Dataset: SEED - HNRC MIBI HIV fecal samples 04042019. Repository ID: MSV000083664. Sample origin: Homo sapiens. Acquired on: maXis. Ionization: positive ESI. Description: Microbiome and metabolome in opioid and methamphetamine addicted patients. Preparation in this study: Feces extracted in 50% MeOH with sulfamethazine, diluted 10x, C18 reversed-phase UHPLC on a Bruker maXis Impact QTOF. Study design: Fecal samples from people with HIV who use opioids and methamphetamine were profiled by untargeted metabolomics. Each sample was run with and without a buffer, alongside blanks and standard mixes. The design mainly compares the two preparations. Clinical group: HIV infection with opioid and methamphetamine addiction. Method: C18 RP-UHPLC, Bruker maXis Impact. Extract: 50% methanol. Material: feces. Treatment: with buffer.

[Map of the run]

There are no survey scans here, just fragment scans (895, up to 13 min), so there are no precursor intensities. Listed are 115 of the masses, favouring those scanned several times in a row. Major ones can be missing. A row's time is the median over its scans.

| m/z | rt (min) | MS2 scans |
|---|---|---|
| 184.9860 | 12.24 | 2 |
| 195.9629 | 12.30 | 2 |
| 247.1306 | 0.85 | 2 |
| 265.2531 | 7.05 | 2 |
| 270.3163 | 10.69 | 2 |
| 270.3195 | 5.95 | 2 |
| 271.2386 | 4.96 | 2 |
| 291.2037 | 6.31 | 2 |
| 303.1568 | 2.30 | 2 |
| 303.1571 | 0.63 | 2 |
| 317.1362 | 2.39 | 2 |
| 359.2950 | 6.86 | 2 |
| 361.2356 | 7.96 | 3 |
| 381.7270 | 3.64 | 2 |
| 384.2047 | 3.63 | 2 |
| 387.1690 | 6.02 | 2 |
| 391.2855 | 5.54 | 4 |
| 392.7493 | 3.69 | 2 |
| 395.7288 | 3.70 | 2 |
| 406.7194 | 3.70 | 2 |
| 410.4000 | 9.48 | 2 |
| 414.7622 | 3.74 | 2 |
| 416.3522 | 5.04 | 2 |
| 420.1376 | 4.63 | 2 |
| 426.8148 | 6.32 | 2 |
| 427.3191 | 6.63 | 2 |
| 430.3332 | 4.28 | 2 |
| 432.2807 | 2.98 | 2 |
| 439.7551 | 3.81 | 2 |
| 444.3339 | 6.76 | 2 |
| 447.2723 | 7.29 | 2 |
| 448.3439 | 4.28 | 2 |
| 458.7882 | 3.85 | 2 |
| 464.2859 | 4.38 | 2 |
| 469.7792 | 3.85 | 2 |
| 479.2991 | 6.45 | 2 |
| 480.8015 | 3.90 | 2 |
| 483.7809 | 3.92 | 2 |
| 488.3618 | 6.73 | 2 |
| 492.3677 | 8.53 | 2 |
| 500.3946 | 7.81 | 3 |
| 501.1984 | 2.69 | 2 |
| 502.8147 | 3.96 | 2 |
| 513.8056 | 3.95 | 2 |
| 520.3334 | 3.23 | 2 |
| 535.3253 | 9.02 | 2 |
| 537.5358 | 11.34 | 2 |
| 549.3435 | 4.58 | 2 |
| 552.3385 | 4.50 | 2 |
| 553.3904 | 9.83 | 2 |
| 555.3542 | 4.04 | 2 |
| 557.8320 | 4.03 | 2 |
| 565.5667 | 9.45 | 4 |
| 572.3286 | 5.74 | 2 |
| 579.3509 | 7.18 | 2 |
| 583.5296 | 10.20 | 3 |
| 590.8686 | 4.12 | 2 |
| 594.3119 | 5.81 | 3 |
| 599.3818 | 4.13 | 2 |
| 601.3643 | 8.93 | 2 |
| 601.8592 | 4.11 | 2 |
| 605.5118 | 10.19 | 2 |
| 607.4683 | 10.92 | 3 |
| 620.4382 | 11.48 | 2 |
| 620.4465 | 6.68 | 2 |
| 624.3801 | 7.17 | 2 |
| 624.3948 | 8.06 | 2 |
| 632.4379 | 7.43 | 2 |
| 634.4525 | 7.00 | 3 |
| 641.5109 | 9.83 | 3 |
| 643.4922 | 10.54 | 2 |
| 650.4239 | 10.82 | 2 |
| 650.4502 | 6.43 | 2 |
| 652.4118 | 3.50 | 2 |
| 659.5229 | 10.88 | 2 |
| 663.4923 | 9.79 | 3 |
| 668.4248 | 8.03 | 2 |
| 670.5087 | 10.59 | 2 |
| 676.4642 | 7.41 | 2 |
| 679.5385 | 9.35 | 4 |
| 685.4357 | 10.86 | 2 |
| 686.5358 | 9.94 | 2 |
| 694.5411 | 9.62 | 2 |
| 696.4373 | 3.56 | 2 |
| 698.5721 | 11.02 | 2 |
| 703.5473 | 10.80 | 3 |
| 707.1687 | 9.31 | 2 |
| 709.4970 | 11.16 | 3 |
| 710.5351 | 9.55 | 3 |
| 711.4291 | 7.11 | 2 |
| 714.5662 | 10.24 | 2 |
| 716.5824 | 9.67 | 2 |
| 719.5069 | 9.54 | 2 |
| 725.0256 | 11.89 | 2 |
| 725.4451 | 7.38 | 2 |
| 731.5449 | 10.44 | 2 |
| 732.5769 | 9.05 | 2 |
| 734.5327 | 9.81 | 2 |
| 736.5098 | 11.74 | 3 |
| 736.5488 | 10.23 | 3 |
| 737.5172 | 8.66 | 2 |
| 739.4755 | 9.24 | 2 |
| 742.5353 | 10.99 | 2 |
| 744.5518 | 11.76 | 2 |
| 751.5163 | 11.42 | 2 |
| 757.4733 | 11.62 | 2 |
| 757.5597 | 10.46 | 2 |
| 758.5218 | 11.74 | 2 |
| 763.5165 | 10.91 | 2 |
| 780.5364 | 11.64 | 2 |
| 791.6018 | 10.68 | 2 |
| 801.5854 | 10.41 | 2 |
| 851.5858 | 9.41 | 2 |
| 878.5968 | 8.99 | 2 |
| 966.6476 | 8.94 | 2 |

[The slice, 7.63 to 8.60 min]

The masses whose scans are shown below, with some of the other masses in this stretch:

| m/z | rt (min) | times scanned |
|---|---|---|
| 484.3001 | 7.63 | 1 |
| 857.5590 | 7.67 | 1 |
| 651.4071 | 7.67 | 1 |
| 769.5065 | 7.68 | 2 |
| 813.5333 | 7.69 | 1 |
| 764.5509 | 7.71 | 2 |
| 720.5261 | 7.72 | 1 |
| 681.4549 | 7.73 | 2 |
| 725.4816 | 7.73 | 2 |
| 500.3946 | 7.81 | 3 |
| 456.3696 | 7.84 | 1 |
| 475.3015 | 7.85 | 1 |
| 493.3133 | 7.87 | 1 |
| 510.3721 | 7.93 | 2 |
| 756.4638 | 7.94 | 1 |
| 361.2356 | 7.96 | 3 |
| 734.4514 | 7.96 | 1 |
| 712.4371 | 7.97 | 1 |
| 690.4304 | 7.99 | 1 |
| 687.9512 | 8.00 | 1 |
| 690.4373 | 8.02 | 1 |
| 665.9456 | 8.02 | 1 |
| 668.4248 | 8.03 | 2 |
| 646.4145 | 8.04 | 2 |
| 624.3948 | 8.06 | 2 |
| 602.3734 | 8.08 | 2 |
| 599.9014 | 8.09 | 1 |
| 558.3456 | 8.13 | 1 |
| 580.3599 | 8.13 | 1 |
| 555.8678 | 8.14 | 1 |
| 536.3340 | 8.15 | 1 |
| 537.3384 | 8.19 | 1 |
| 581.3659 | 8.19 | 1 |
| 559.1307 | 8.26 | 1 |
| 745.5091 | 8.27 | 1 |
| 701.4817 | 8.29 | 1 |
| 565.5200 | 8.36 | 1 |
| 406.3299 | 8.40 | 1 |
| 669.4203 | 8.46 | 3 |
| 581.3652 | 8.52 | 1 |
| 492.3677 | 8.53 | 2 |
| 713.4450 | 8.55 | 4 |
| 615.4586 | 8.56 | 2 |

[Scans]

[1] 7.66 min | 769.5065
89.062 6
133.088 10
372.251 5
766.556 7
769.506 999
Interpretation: Tentative composition C40H74NaO12+. This ion alone may not settle the call.

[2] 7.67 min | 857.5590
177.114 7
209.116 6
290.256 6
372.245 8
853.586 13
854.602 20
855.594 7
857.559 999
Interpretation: Tentative composition C44H82NaO14+. This ion alone may not settle the call.

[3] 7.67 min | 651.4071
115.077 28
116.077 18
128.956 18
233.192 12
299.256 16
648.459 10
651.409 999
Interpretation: Tentative composition C34H60NaO10+. This ion alone may not settle the call.

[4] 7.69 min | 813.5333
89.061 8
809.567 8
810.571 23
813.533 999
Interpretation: Tentative composition C42H78NaO13+. This ion alone may not settle the call.

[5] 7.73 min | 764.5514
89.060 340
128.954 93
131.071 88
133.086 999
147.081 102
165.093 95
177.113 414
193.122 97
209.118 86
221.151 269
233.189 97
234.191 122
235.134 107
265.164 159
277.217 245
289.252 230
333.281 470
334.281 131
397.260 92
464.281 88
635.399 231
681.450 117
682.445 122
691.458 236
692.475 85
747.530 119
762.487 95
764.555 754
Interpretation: Assigned ions: 333.281 C22H37O2+, 177.113 C8H17O4+, 133.086 C6H13O3+. C40H78NO12+; most likely C40H74O12 as [M+NH4]+. No structure assigned. Confidence 0.88. Class: Benzene and substituted derivatives.

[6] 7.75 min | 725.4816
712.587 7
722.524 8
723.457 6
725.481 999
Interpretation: The ion is C38H70NaO11+. This ion alone may not settle the call.

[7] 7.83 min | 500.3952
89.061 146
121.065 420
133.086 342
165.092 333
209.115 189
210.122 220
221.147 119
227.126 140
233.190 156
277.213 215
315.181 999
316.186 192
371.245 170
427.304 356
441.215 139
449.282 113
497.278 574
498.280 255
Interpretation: Assigned ions: 315.181 C16H27O6+, 121.065 C8H9O+. C28H54NO6+; most likely C28H50O6 as [M+NH4]+. No structure assigned.

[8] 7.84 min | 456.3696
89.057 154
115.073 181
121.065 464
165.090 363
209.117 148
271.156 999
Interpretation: The ion is C26H50NO5+. This scan alone may not settle the call.

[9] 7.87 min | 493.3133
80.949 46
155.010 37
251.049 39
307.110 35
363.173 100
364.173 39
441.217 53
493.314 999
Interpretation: Tentative composition C26H46NaO7+. This ion alone may not settle the call.

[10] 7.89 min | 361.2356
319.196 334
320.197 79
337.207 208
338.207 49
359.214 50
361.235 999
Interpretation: Tentative composition C20H34NaO4+. This scan alone may not settle the call.

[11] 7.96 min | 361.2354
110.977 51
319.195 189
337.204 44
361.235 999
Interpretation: Tentative composition C20H34NaO4+. This scan alone may not settle the call.

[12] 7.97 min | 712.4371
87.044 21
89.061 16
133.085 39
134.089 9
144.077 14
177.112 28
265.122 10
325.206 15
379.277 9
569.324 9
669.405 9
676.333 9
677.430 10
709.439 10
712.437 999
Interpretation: Low-mass fragments fit 144.077 C5H10N3O2+, 87.044 C4H7O2+.

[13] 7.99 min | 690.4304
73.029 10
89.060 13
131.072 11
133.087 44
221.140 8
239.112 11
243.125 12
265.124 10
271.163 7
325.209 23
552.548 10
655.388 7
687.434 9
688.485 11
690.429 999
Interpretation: Low-mass fragments fit 89.060 C4H9O2+, 73.029 C3H5O2+.

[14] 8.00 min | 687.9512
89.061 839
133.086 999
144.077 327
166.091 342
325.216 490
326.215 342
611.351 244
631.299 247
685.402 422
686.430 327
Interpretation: Low-mass fragments fit 144.077 C5H10N3O2+, 133.086 C6H13O3+.

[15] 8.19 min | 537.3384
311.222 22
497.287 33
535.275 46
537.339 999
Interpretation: Likely siloxane background ion. This scan alone may not settle the call. Confidence 0.85.

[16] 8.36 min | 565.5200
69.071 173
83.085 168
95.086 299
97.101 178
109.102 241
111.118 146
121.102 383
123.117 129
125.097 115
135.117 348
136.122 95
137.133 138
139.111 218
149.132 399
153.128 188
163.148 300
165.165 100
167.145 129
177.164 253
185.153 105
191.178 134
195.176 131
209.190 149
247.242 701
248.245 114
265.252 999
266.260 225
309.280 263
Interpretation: Assigned ions: 247.242 C18H31+, 149.132 C11H17+, 121.102 C9H13+. The ion is C36H69O4+. Confidence 1.00. Class: Fatty Acyls.

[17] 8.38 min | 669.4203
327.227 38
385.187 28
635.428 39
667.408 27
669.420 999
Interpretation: The ion is C34H62NaO11+. This ion alone may not settle the call.

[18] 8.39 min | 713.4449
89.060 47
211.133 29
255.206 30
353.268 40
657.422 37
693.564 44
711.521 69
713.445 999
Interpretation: Tentative composition C36H66NaO12+. This ion alone may not settle the call. Confidence 0.67.

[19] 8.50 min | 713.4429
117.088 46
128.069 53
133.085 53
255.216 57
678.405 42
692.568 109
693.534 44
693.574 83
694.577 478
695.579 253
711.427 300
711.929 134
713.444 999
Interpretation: Tentative composition C36H66NaO12+. This ion alone may not settle the call.

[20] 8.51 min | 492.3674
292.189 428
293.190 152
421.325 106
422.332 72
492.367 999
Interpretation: C27H51NNaO5+; most likely C27H51NO5 as [M+Na]+. No structure assigned. Confidence 0.89. Class: Carboxylic acids and derivatives. This ion alone may not settle the call.

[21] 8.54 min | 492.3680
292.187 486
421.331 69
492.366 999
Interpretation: Tentative composition C27H51NNaO5+. This scan alone may not settle the call.

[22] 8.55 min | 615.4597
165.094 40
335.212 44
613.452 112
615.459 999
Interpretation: The ion is C36H64NaO6+. This scan alone may not settle the call.

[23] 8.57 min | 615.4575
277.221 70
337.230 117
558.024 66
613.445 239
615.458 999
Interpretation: Tentative composition C36H64NaO6+. This scan alone may not settle the call.

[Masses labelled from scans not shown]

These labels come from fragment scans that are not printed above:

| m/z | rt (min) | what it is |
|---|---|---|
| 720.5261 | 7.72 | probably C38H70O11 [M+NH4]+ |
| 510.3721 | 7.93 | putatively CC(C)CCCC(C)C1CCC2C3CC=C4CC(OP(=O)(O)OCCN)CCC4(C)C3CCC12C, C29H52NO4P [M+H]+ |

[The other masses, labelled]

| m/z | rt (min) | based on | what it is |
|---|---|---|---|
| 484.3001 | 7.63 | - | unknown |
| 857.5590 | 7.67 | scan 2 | tentatively C44H82NaO14+, in a PEG-type series, so probably a contaminant |
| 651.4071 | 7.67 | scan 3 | tentatively C34H60NaO10+ |
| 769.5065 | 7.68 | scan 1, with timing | probably [M+Na]+ of the molecule that gives 764.5509 (C40H74O12) |
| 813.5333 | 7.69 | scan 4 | tentatively C42H78NaO13+, in a PEG-type series, so probably a contaminant |
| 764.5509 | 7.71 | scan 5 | probably C40H74O12 [M+NH4]+ |
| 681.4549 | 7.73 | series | probably an ethoxylated polymer, in a series with steps of C2H4O |
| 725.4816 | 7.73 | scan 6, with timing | probably [M+Na]+ of the molecule that gives 720.5261 (C38H70O11) |
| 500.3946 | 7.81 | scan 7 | probably C28H50O6 [M+NH4]+ |
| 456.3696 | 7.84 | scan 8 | probably C26H50NO5+ |
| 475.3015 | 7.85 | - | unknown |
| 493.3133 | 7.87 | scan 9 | tentatively C26H46NaO7+ |
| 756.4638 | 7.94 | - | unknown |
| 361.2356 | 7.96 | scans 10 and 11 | tentatively C20H34NaO4+ |
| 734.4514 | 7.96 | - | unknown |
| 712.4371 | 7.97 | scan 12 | unknown |
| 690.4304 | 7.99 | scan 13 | unknown |
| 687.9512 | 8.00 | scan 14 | unknown |
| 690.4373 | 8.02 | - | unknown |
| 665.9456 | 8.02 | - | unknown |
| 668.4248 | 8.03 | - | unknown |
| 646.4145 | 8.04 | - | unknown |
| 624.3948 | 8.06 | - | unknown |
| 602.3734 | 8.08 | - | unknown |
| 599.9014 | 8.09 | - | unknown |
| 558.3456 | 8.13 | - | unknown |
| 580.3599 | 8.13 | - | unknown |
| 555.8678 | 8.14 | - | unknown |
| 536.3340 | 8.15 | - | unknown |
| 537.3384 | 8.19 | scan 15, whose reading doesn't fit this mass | unknown |
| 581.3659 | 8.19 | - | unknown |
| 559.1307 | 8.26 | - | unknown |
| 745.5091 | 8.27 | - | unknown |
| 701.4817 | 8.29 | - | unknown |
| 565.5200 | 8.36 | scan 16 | C36H69O4+ |
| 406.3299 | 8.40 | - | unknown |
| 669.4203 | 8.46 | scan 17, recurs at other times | probably C34H62NaO11+ (perhaps background, or a peak's tail) |
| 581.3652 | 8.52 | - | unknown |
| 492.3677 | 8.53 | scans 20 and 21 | probably C27H51NO5 [M+Na]+ |
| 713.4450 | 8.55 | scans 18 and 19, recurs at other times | tentatively C36H66NaO12+ (perhaps background, or a peak's tail) |
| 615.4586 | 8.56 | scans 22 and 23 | probably C36H64NaO6+ |

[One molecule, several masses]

- At 7.71 min, 2 masses probably come from one molecule, C40H74O12: 764.5509 [M+NH4]+ and 769.5065 [M+Na]+.
- At 7.72 min, 2 masses probably come from one molecule, C38H70O11: 720.5261 [M+NH4]+ and 725.4816 [M+Na]+.